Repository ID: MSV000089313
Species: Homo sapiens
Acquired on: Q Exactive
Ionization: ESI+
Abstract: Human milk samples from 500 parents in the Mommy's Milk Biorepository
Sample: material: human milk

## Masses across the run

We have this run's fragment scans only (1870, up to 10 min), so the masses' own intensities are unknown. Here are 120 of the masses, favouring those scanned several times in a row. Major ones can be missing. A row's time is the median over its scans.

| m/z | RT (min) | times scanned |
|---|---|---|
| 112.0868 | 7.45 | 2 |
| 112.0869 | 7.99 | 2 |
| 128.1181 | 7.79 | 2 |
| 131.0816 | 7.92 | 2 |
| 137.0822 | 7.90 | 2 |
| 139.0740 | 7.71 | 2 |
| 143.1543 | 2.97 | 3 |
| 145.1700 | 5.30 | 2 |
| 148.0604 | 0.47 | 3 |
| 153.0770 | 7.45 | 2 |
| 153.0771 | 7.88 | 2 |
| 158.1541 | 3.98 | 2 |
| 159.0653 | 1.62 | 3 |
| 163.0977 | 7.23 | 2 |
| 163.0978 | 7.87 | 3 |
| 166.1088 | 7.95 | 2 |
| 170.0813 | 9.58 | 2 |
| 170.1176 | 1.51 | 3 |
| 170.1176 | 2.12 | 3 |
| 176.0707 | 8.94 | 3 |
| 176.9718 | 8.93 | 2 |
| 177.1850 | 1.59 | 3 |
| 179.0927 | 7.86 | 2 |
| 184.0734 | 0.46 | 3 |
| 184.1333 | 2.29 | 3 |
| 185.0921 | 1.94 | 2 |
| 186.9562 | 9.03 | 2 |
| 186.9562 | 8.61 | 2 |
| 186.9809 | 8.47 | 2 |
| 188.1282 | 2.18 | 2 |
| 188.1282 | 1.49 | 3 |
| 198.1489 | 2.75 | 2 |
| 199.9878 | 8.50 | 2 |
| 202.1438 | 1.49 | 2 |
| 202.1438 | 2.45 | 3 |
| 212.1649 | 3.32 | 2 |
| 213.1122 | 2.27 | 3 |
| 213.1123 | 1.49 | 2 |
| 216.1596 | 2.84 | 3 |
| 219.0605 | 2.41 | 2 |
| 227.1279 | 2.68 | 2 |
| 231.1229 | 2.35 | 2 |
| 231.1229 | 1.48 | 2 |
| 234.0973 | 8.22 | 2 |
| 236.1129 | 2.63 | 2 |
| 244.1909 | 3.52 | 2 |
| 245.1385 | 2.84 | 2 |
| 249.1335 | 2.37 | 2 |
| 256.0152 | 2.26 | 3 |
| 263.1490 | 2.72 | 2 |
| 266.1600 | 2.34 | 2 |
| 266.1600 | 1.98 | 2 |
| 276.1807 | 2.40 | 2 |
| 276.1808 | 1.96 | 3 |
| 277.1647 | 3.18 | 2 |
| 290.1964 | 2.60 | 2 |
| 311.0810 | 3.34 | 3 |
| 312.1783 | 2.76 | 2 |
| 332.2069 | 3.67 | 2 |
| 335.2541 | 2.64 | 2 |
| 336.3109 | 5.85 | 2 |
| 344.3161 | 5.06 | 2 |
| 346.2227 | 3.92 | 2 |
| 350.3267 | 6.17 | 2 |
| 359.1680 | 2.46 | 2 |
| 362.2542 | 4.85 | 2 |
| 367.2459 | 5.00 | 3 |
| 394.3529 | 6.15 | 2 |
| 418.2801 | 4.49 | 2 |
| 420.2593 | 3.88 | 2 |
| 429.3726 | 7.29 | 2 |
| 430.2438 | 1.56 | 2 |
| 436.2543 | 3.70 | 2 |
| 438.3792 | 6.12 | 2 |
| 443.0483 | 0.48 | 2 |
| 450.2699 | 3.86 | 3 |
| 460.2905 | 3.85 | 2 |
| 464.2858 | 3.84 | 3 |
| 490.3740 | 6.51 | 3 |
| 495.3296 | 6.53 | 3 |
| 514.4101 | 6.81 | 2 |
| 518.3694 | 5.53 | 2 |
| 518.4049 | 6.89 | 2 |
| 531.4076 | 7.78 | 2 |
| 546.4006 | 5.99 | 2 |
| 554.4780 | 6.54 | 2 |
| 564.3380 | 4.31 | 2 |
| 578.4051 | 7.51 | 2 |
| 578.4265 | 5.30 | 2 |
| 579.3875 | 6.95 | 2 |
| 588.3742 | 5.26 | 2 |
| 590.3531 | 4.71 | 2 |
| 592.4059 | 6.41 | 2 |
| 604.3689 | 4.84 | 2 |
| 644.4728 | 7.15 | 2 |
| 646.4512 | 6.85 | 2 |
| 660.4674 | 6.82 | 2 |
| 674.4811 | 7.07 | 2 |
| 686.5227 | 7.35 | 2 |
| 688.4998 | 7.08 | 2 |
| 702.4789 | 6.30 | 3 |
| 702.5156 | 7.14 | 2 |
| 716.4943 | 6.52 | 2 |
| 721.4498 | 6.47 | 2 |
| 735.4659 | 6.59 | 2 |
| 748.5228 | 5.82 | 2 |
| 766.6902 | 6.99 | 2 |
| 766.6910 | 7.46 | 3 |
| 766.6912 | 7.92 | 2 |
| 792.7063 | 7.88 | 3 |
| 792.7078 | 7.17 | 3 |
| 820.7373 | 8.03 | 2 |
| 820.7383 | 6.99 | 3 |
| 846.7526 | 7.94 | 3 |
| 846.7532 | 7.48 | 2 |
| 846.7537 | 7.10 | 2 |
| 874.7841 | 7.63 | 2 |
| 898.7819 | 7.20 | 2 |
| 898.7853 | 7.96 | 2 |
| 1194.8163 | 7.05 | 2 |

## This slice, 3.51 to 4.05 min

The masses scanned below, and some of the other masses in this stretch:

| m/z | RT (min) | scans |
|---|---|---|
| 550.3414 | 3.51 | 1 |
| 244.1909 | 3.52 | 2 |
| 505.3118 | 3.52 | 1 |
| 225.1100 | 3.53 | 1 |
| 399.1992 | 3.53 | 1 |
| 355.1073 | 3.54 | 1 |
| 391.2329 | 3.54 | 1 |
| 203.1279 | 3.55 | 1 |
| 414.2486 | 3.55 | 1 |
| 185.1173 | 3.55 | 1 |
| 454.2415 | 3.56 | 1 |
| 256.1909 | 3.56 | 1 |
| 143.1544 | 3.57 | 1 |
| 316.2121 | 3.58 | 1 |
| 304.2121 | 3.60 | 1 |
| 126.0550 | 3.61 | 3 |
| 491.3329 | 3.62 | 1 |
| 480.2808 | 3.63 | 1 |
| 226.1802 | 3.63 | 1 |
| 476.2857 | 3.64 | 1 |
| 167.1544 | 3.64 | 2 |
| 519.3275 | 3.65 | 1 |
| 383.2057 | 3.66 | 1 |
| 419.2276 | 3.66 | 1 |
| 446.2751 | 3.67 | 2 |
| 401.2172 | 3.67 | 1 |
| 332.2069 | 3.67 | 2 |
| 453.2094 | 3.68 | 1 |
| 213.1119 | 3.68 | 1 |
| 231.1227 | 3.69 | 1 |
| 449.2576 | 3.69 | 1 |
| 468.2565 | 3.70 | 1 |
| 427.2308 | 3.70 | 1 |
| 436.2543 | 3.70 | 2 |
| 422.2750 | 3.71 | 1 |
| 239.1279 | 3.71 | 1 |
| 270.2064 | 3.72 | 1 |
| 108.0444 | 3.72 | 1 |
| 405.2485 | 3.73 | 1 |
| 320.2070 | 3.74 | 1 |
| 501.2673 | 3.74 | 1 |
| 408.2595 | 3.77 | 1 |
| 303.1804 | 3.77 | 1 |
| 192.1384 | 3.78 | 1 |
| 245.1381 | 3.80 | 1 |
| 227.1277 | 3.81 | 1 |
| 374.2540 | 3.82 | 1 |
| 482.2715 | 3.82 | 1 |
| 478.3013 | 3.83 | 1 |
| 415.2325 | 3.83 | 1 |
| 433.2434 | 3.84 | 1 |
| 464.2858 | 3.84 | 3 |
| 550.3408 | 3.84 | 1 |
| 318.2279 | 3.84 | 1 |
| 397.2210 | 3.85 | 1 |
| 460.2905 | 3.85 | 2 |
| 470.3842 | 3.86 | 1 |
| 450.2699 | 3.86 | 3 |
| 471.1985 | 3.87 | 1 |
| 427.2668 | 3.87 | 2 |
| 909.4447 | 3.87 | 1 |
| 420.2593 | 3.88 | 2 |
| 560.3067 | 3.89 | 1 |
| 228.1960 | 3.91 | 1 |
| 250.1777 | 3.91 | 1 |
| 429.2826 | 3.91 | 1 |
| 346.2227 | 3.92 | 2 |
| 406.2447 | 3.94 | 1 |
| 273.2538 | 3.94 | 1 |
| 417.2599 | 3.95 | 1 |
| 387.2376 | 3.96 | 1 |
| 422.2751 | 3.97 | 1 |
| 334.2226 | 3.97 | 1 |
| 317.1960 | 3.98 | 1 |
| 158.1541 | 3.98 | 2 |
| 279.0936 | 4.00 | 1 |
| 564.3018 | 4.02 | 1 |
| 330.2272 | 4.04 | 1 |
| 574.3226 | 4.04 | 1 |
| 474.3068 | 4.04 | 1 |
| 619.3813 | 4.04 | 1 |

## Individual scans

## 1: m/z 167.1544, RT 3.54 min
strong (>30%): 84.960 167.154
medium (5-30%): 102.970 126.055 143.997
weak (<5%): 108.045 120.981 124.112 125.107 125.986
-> Ion formula probably C10H19N2+. Another ion of the same compound would help confirm this. Some main peaks are unassigned, so the spectrum may be mixed.

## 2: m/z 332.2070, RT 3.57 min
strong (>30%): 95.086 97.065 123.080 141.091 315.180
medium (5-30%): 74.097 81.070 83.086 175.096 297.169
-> Ion formula C16H30NO6+; adduct and structure open.
Peaks: 81.070 = C6H9+ | 83.086 = C6H11+ | 95.086 = C7H11+ | 97.065 = C6H9O+ | 123.080 = C8H11O+ | 141.091 = C8H13O2+ | 175.096 = C8H15O4+ | 297.169 = C16H25O5+ (H2O + NH3 lost) | 315.180 = C16H27O6+ (NH3 lost)

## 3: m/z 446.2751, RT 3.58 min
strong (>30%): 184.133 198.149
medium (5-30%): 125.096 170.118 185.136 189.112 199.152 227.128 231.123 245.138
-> Ion formula C22H40NO8+; adduct and structure open.
Peaks: 125.096 = C8H13O+ | 170.118 = C9H16NO2+ | 184.133 = C10H18NO2+ | 189.112 = C9H17O4+ | 198.149 = C11H20NO2+ | 227.128 = C12H19O4+ | 231.123 = C11H19O5+ | 245.138 = C12H21O5+

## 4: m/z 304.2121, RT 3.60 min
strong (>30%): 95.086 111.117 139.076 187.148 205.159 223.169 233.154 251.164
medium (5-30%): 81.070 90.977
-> Ion formula probably C15H30NO5+.
Peaks: 81.070 = C6H9+ | 95.086 = C7H11+ | 111.117 = C8H15+ | 139.076 = C8H11O2+ | 187.148 = C14H19+ | 205.159 = C14H21O+ | 223.169 = C14H23O2+ | 233.154 = C15H21O2+ | 251.164 = C15H23O3+ (2 H2O + NH3 lost)

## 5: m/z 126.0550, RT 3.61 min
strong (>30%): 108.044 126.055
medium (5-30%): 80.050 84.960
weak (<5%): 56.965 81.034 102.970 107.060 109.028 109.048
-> C6H8NO2+; most likely C6H7NO2 as [M+H]+. No structure assigned. Likely class: Phenols.
Possible structures for C6H7NO2 [M+H]+ (probability): 4-aminobenzene-1,3-diol, Nc1ccc(O)cc1O (0.11) | 4-Aminocatechol, Nc1ccc(O)c(O)c1 (0.11) | 3-aminobenzene-1,2-diol, Nc1cccc(O)c1O (0.07) | 2-aminobenzene-1,3-diol, Nc1c(O)cccc1O (0.05) | aminohydroquinone, Nc1cc(O)ccc1O (0.04) | other (0.62)
Peaks: 80.050 = C5H6N+ (CH2O2 lost) | 81.034 = C5H5O+ (CH3NO lost) | 108.044 = C6H6NO+ (H2O lost) | 109.028 = C6H5O2+ (NH3 lost) | 126.055 = C6H8NO2+ precursor

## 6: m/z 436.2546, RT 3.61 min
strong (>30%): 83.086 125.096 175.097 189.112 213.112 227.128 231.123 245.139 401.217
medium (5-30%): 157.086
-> Ion formula probably C20H38NO9+.
Peaks: 83.086 = C6H11+ | 125.096 = C8H13O+ | 157.086 = C8H13O3+ | 175.097 = C8H15O4+ | 189.112 = C9H17O4+ | 213.112 = C11H17O4+ | 227.128 = C12H19O4+ | 231.123 = C11H19O5+ | 245.139 = C12H21O5+ | 401.217 = C20H33O8+ (H2O + NH3 lost)

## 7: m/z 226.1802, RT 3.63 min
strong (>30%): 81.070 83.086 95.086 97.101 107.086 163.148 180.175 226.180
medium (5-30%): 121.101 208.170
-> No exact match. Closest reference: FA 13:1;O2 ([M+H-H2O]+ 227.1642), shifted by -0.9840 (+HN -O). That gives C13H24NO2+. Suggests O replaced by NH (such as acid to amide). Treat the relationship as a lead only.
Peaks: 81.070 = C6H9+ | 83.086 = C6H11+ | 95.086 = C7H11+ | 97.101 = C7H13+ | 107.086 = C8H11+ | 121.101 = C9H13+ | 163.148 = C12H19+ (CH5NO2 lost) | 180.175 = C12H22N+ (CH2O2 lost) | 226.180 = C13H24NO2+ precursor

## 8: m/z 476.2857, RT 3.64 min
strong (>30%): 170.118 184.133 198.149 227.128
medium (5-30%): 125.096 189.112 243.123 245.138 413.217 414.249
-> Ion formula probably C23H42NO9+.
Peaks: 125.096 = C8H13O+ | 170.118 = C9H16NO2+ | 184.133 = C10H18NO2+ | 189.112 = C9H17O4+ | 198.149 = C11H20NO2+ | 227.128 = C12H19O4+ | 243.123 = C12H19O5+ | 245.138 = C12H21O5+ | 413.217 = C21H33O8+ | 414.249 = C21H36NO7+ (C2H6O2 lost)

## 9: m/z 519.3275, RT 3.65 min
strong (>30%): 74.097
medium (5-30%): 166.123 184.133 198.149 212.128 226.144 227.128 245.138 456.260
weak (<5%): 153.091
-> Formula candidates: C25H47N2O9+ 0.64. If C25H47N2O9+: fragment formulas: 456.260 C23H38NO8+, 245.138 C12H21O5+, 227.128 C12H19O4+, 226.144 C12H20NO3+, 212.128 C11H18NO3+, 198.149 C11H20NO2+, 184.133 C10H18NO2+, 166.123 C10H16NO+, 153.091 C9H13O2+, 74.097 C4H12N+.

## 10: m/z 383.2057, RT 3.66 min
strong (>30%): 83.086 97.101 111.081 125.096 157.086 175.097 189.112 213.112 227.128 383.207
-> Fragments with one fitting formula: 157.086 C8H13O3+, 125.096 C8H13O+, 111.081 C7H11O+, 97.101 C7H13+, 83.086 C6H11+. Formula candidates: C20H31O7+ 0.46.

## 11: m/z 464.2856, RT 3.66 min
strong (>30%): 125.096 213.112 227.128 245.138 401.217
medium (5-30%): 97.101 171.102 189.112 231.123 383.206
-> Ion formula probably C22H42NO9+.
Peaks: 97.101 = C7H13+ | 125.096 = C8H13O+ | 171.102 = C9H15O3+ | 189.112 = C9H17O4+ | 213.112 = C11H17O4+ | 227.128 = C12H19O4+ | 231.123 = C11H19O5+ | 245.138 = C12H21O5+ | 383.206 = C20H31O7+ | 401.217 = C20H33O8+

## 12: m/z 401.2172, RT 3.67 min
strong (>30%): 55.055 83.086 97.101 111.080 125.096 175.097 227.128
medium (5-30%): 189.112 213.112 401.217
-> Ion formula probably C20H33O8+.
Peaks: 55.055 = C4H7+ | 83.086 = C6H11+ | 97.101 = C7H13+ | 111.080 = C7H11O+ | 125.096 = C8H13O+ | 175.097 = C8H15O4+ | 189.112 = C9H17O4+ | 213.112 = C11H17O4+ | 227.128 = C12H19O4+ | 401.217 = C20H33O8+ precursor

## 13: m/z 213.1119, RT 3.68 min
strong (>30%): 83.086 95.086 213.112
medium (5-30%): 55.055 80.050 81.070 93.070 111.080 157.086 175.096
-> Ion formula C11H17O4+; adduct and structure open.
Possible structures for C11H16O4 [M+H]+ (probability): 8-oxo-8-prop-2-ynoxyoctanoic acid, C#CCOC(=O)CCCCCCC(=O)O (0.10) | other (0.90)
Peaks: 55.055 = C4H7+ | 81.070 = C6H9+ | 83.086 = C6H11+ | 93.070 = C7H9+ | 95.086 = C7H11+ | 111.080 = C7H11O+ | 157.086 = C8H13O3+ (C3H4O lost) | 175.096 = C8H15O4+ (C3H2 lost) | 213.112 = C11H17O4+ precursor

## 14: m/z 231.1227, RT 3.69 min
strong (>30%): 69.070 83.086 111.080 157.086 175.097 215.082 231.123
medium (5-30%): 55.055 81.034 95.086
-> C11H19O5+; most likely C11H18O5 as [M+H]+. No structure assigned.
Possible structures for C11H18O5 [M+H]+ (probability): 8-(oxiran-2-ylmethoxy)-8-oxooctanoic acid, O=C(O)CCCCCCC(=O)OCC1CO1 (0.29) | other (0.71)
Peaks: 55.055 = C4H7+ | 69.070 = C5H9+ | 81.034 = C5H5O+ | 83.086 = C6H11+ | 95.086 = C7H11+ | 111.080 = C7H11O+ | 157.086 = C8H13O3+ (C3H6O2 lost) | 175.097 = C8H15O4+ (C3H4O lost) | 231.123 = C11H19O5+ precursor

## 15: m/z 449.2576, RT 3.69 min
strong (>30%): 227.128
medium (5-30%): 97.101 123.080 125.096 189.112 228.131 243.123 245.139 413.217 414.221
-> Fragments with one fitting formula: 125.096 C8H13O+, 123.080 C8H11O+, 97.101 C7H13+.

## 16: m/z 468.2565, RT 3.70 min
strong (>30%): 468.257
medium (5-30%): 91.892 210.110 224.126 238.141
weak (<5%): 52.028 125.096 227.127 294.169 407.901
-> C22H39NNaO8+; most likely C22H39NO8 as [M+Na]+. No structure assigned. Another ion of the same compound would help confirm this.
Peaks: 125.096 = C8H13O+ | 210.110 = C9H17NNaO3+ | 224.126 = C10H19NNaO3+ | 238.141 = C11H21NNaO3+ | 468.257 = C22H39NNaO8+ precursor

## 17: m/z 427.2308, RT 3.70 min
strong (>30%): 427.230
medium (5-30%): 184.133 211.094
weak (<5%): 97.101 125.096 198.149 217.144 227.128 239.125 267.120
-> Ion formula probably C20H36NaO8+.
Peaks: 97.101 = C7H13+ | 125.096 = C8H13O+ | 211.094 = C9H16NaO4+ | 217.144 = C11H21O4+ | 227.128 = C12H19O4+ | 239.125 = C11H20NaO4+ | 267.120 = C12H20NaO5+ | 427.230 = C20H36NaO8+ precursor

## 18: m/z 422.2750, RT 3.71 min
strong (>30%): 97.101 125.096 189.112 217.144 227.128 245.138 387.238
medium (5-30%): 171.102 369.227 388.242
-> Ion formula probably C20H40NO8+.
Peaks: 97.101 = C7H13+ | 125.096 = C8H13O+ | 171.102 = C9H15O3+ | 189.112 = C9H17O4+ | 217.144 = C11H21O4+ | 227.128 = C12H19O4+ | 245.138 = C12H21O5+ | 369.227 = C20H33O6+ (2 H2O + NH3 lost) | 387.238 = C20H35O7+ (H2O + NH3 lost)

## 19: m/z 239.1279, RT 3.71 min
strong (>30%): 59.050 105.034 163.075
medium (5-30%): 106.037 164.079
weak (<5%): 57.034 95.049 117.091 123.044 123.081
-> C13H19O4+; most likely C13H18O4 as [M+H]+. No structure assigned.
Possible structures for C13H18O4 [M+H]+ (probability): 1-(1-hydroxypropan-2-yloxy)propan-2-yl benzoate, CC(CO)OCC(C)OC(=O)c1ccccc1 (0.05) | 3-(3-hydroxypropoxy)propyl benzoate, O=C(OCCCOCCCO)c1ccccc1 (0.04) | 1-(2-hydroxypropoxy)propan-2-yl benzoate, CC(O)COCC(C)OC(=O)c1ccccc1 (0.03) | other (0.88)
Peaks: 57.034 = C3H5O+ | 59.050 = C3H7O+ | 105.034 = C7H5O+ | 163.075 = C10H11O2+ (C3H8O2 lost)

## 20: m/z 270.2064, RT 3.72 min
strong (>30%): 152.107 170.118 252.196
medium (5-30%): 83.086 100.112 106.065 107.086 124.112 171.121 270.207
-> C15H28NO3+; most likely C15H27NO3 as [M+H]+. No structure assigned.
Peaks: 83.086 = C6H11+ | 100.112 = C6H14N+ | 106.065 = C7H8N+ | 107.086 = C8H11+ | 124.112 = C8H14N+ | 152.107 = C9H14NO+ | 170.118 = C9H16NO2+ | 252.196 = C15H26NO2+ (H2O lost) | 270.207 = C15H28NO3+ precursor

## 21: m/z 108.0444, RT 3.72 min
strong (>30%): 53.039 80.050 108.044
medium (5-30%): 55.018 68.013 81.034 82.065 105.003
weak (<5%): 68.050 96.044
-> Ion formula C6H6NO+; adduct and structure open.
Possible structures (probability): 3-amino-4-hydroxycyclohexa-2,5-dien-1-one, NC1=CC(=O)C=CC1O as [M+H-H2O]+ (0.18) | Pyridine-3-carbaldehyde, O=Cc1cccnc1 as [M+H]+ (0.05) | other (0.77)
Peaks: 53.039 = C4H5+ (C2HNO lost) | 55.018 = C3H3O+ (C3H3N lost) | 68.013 = C3H2NO+ (C3H4 lost) | 80.050 = C5H6N+ (CO lost) | 81.034 = C5H5O+ (HCN lost) | 108.044 = C6H6NO+ precursor

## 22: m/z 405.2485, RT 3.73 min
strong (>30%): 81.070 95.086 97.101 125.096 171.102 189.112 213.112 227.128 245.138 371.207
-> Ion formula probably C20H37O8+.
Peaks: 81.070 = C6H9+ | 95.086 = C7H11+ | 97.101 = C7H13+ | 125.096 = C8H13O+ | 171.102 = C9H15O3+ | 189.112 = C9H17O4+ | 213.112 = C11H17O4+ | 227.128 = C12H19O4+ | 245.138 = C12H21O5+ | 371.207 = C19H31O7+

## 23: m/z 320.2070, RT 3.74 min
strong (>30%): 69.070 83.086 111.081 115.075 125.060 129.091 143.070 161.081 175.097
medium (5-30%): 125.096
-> Ion formula C15H30NO6+; adduct and structure open.
Peaks: 69.070 = C5H9+ | 83.086 = C6H11+ | 111.081 = C7H11O+ | 115.075 = C6H11O2+ | 125.060 = C7H9O2+ | 125.096 = C8H13O+ | 129.091 = C7H13O2+ | 143.070 = C7H11O3+ | 161.081 = C7H13O4+ | 175.097 = C8H15O4+

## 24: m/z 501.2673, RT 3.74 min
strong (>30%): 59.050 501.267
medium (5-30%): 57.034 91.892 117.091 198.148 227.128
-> Fragments with one fitting formula: 117.091 C6H13O2+, 59.050 C3H7O+, 57.034 C3H5O+.

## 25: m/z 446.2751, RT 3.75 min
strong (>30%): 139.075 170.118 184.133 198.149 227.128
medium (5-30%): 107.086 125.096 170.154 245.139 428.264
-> Comes out with scan 16, and together they fit one molecule, C22H39NO8, as [M+Na]+ there and [M+H]+ here. So this ion is probably C22H40NO8+.
Peaks: 107.086 = C8H11+ | 125.096 = C8H13O+ | 139.075 = C8H11O2+ | 170.118 = C9H16NO2+ | 170.154 = C10H20NO+ | 184.133 = C10H18NO2+ | 198.149 = C11H20NO2+ | 227.128 = C12H19O4+ | 245.139 = C12H21O5+ | 428.264 = C22H38NO7+ (H2O lost)

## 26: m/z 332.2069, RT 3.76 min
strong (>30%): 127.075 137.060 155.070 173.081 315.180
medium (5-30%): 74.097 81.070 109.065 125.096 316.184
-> Ion formula C16H30NO6+; adduct and structure open.
Peaks: 81.070 = C6H9+ | 109.065 = C7H9O+ | 125.096 = C8H13O+ | 127.075 = C7H11O2+ | 137.060 = C8H9O2+ | 155.070 = C8H11O3+ | 173.081 = C8H13O4+ | 315.180 = C16H27O6+ (NH3 lost)

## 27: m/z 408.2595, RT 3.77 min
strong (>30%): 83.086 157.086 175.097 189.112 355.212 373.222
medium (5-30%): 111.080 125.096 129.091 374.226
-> Ion formula probably C19H38NO8+.
Peaks: 83.086 = C6H11+ | 111.080 = C7H11O+ | 125.096 = C8H13O+ | 129.091 = C7H13O2+ | 157.086 = C8H13O3+ | 175.097 = C8H15O4+ | 189.112 = C9H17O4+ | 355.212 = C19H31O6+ (2 H2O + NH3 lost) | 373.222 = C19H33O7+ (H2O + NH3 lost)

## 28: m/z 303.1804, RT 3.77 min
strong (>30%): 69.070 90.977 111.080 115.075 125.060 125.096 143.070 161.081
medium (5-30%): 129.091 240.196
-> C15H27O6+; most likely C15H26O6 as [M+H]+. No structure assigned.
Peaks: 69.070 = C5H9+ | 111.080 = C7H11O+ | 115.075 = C6H11O2+ | 125.060 = C7H9O2+ | 125.096 = C8H13O+ | 129.091 = C7H13O2+ | 143.070 = C7H11O3+ | 161.081 = C7H13O4+

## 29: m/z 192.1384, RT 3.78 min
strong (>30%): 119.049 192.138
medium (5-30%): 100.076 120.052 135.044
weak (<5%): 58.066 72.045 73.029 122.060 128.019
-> Ion formula C12H18NO+; adduct and structure open.
Peaks: 100.076 = C5H10NO+ (C7H8 lost) | 119.049 = C8H7O+ (C4H11N lost) | 192.138 = C12H18NO+ precursor

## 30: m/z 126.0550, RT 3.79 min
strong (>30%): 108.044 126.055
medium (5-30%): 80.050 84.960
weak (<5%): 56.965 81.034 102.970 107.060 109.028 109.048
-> C6H8NO2+; most likely C6H7NO2 as [M+H]+. No structure assigned.
Possible structures for C6H7NO2 [M+H]+ (probability): 4-aminobenzene-1,3-diol, Nc1ccc(O)cc1O (0.11) | 4-Aminocatechol, Nc1ccc(O)c(O)c1 (0.11) | 3-aminobenzene-1,2-diol, Nc1cccc(O)c1O (0.07) | 2-aminobenzene-1,3-diol, Nc1c(O)cccc1O (0.05) | aminohydroquinone, Nc1cc(O)ccc1O (0.04) | other (0.62)
Peaks: 80.050 = C5H6N+ (CH2O2 lost) | 81.034 = C5H5O+ (CH3NO lost) | 108.044 = C6H6NO+ (H2O lost) | 109.028 = C6H5O2+ (NH3 lost) | 126.055 = C6H8NO2+ precursor

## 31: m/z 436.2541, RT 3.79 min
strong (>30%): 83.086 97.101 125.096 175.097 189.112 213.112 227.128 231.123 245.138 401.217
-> Ion formula probably C20H38NO9+.
Peaks: 83.086 = C6H11+ | 97.101 = C7H13+ | 125.096 = C8H13O+ | 175.097 = C8H15O4+ | 189.112 = C9H17O4+ | 213.112 = C11H17O4+ | 227.128 = C12H19O4+ | 231.123 = C11H19O5+ | 245.138 = C12H21O5+ | 401.217 = C20H33O8+ (H2O + NH3 lost)

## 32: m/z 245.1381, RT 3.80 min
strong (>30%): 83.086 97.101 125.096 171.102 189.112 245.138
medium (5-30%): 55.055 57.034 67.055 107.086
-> Ion formula C12H21O5+; adduct and structure open.
Peaks: 55.055 = C4H7+ | 57.034 = C3H5O+ | 67.055 = C5H7+ | 83.086 = C6H11+ | 97.101 = C7H13+ | 107.086 = C8H11+ | 125.096 = C8H13O+ | 171.102 = C9H15O3+ (C3H6O2 lost) | 189.112 = C9H17O4+ (C3H4O lost) | 245.138 = C12H21O5+ precursor

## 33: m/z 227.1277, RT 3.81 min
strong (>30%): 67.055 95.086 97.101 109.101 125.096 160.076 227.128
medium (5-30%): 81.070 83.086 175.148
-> Ion formula C12H19O4+; adduct and structure open. May be an in-source fragment.
Peaks: 67.055 = C5H7+ | 81.070 = C6H9+ | 83.086 = C6H11+ | 95.086 = C7H11+ | 97.101 = C7H13+ | 109.101 = C8H13+ | 125.096 = C8H13O+ | 227.128 = C12H19O4+ precursor

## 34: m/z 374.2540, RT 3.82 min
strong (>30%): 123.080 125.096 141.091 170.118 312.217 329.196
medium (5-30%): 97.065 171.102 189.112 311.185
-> Ion formula probably C19H36NO6+.
Possible structures for C19H32O6 [M+NH4]+ (probability): Octalactin A, CC(C)C(O)CC1OC1(C)C(=O)C(C)C1CCC(C)C(O)CC(=O)O1 (0.14) | other (0.86)
Peaks: 97.065 = C6H9O+ | 123.080 = C8H11O+ | 125.096 = C8H13O+ | 141.091 = C8H13O2+ | 170.118 = C9H16NO2+ | 171.102 = C9H15O3+ | 189.112 = C9H17O4+ | 311.185 = C17H27O5+ | 312.217 = C17H30NO4+ (C2H6O2 lost) | 329.196 = C17H29O6+ (C2H7N lost)

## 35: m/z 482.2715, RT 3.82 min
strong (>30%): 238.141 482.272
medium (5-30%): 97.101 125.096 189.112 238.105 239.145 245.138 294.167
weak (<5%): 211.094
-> Ion formula probably C23H41NNaO8+. Another ion of the same compound would help confirm this.
Peaks: 97.101 = C7H13+ | 125.096 = C8H13O+ | 189.112 = C9H17O4+ | 238.105 = C10H17NNaO4+ | 238.141 = C11H21NNaO3+ | 245.138 = C12H21O5+ | 294.167 = C14H25NNaO4+ | 482.272 = C23H41NNaO8+ precursor

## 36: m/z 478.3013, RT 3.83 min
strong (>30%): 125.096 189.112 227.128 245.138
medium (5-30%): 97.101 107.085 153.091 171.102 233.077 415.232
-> C23H44NO9+; most likely C23H40O9 as [M+NH4]+. No structure assigned.
Possible structures for C23H40O9 [M+NH4]+ (probability): CCOC(=O)CCCCCCCC(=O)OCC(O)COC(=O)CCCCCCCC(=O)O (in silico) (0.08) | CCOC(=O)CCCCCCCC(=O)OCC(CO)OC(=O)CCCCCCCC(=O)O (in silico) (0.06) | CCOC(=O)CCCCCCCC(=O)OC(CO)COC(=O)CCCCCCCC(=O)O (in silico) (0.03) | other (0.83)
Peaks: 97.101 = C7H13+ | 107.085 = C8H11+ | 125.096 = C8H13O+ | 153.091 = C9H13O2+ | 171.102 = C9H15O3+ | 189.112 = C9H17O4+ | 227.128 = C12H19O4+ | 245.138 = C12H21O5+ | 415.232 = C21H35O8+

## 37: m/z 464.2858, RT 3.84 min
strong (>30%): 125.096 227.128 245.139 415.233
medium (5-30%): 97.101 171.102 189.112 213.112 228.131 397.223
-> C22H42NO9+; most likely C22H38O9 as [M+NH4]+. No structure assigned.
Peaks: 97.101 = C7H13+ | 125.096 = C8H13O+ | 171.102 = C9H15O3+ | 189.112 = C9H17O4+ | 213.112 = C11H17O4+ | 227.128 = C12H19O4+ | 245.139 = C12H21O5+ | 397.223 = C21H33O7+ | 415.233 = C21H35O8+

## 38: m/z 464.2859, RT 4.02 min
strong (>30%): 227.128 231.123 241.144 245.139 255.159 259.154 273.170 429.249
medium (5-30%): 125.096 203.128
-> Ion formula probably C22H42NO9+.
Peaks: 125.096 = C8H13O+ | 203.128 = C10H19O4+ | 227.128 = C12H19O4+ | 231.123 = C11H19O5+ | 241.144 = C13H21O4+ | 245.139 = C12H21O5+ | 255.159 = C14H23O4+ | 259.154 = C13H23O5+ | 273.170 = C14H25O5+ | 429.249 = C22H37O8+ (H2O + NH3 lost)

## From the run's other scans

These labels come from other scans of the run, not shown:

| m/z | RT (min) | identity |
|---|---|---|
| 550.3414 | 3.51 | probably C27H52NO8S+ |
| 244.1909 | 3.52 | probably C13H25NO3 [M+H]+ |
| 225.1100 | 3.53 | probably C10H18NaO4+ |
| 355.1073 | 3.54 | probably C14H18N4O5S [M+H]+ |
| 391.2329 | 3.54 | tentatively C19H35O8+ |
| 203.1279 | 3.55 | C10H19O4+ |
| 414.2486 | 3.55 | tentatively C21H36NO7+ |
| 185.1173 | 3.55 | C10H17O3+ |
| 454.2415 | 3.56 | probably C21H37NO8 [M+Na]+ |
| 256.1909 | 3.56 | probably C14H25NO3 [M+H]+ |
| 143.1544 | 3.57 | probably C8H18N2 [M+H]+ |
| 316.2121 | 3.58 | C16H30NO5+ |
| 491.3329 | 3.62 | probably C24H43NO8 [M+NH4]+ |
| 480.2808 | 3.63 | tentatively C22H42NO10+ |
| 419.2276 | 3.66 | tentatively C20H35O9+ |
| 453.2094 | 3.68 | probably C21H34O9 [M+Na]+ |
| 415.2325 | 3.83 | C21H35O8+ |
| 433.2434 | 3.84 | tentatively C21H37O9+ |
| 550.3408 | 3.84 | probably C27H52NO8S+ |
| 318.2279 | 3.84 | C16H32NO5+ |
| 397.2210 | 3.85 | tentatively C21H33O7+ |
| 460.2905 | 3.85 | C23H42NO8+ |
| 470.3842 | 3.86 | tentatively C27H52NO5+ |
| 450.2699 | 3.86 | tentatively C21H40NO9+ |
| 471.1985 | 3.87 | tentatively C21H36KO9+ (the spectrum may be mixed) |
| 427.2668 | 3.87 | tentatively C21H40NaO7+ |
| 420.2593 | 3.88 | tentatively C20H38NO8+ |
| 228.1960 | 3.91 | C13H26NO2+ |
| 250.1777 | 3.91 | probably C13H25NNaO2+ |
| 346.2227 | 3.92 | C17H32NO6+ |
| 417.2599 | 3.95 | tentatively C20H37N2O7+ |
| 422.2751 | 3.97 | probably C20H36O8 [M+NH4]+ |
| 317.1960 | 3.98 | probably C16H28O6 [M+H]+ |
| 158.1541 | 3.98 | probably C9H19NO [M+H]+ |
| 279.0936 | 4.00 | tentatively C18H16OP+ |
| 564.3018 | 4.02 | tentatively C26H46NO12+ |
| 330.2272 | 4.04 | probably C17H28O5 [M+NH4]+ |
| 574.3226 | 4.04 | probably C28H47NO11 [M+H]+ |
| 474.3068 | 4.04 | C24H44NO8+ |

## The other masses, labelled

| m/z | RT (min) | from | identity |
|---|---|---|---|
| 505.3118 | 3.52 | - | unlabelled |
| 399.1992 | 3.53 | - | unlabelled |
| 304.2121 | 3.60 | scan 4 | tentatively C15H30NO5+ |
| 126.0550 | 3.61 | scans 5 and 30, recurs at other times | probably C6H7NO2 [M+H]+ (perhaps background, or a peak's tail) |
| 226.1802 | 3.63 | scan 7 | C13H24NO2+ |
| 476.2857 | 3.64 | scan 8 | tentatively C23H42NO9+ |
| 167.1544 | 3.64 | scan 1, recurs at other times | tentatively C10H19N2+ (the spectrum may be mixed) (perhaps background, or a peak's tail) |
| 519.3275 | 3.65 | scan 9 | unlabelled |
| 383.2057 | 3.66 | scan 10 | unlabelled |
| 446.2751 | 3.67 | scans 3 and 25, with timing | probably [M+H]+ of the molecule that gives 468.2565 (C22H39NO8) |
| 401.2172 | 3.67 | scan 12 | tentatively C20H33O8+ |
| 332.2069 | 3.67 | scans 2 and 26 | C16H30NO6+ |
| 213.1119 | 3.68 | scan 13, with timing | probably [M+H-H2O]+ of the molecule that gives 231.1227 (C11H18O5) |
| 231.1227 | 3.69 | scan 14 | probably C11H18O5 [M+H]+ |
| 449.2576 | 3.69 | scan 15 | unlabelled |
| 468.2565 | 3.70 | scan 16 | probably C22H39NO8 [M+Na]+ |
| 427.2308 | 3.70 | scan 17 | tentatively C20H36NaO8+ |
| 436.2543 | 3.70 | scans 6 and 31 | tentatively C20H38NO9+ |
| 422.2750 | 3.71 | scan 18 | tentatively C20H40NO8+ |
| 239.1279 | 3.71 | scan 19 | probably C13H18O4 [M+H]+ |
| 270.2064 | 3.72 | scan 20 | probably C15H27NO3 [M+H]+ |
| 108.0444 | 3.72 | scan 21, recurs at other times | C6H6NO+ (perhaps background, or a peak's tail) |
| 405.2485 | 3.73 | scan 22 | tentatively C20H37O8+ |
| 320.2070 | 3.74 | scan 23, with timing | probably [M+NH4]+ of the molecule that gives 303.1804 (C15H26O6) |
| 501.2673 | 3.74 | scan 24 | unlabelled |
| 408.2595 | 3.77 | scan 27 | tentatively C19H38NO8+ |
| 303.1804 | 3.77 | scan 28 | probably C15H26O6 [M+H]+ |
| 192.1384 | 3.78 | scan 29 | C12H18NO+ |
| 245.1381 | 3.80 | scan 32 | C12H21O5+ |
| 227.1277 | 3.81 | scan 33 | C12H19O4+ |
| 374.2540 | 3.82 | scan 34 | tentatively C19H36NO6+ |
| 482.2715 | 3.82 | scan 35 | tentatively C23H41NNaO8+ |
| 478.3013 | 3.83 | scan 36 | probably C23H40O9 [M+NH4]+ |
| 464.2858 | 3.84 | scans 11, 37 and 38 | probably C22H38O9 [M+NH4]+ |
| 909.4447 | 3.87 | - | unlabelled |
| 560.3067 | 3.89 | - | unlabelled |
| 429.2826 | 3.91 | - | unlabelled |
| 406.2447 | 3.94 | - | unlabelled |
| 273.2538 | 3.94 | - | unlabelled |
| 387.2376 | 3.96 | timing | probably [M+H-H2O]+ of the molecule that gives 422.2751 (C20H36O8) |
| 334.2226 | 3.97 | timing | probably [M+NH4]+ of the molecule that gives 317.1960 (C16H28O6) |
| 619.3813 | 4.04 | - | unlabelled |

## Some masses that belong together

- At 3.69 min, 2 masses probably come from one molecule, C11H18O5: 231.1227 [M+H]+ and 213.1119 [M+H-H2O]+.
- At 3.70 min, 2 masses probably come from one molecule, C22H39NO8: 468.2565 [M+Na]+ and 446.2751 [M+H]+.
- At 3.77 min, 2 masses probably come from one molecule, C15H26O6: 303.1804 [M+H]+ and 320.2070 [M+NH4]+.
- At 3.97 min, 2 masses probably come from one molecule, C20H36O8: 422.2751 [M+NH4]+ and 387.2376 [M+H-H2O]+.
- At 3.98 min, 2 masses probably come from one molecule, C16H28O6: 317.1960 [M+H]+ and 334.2226 [M+NH4]+.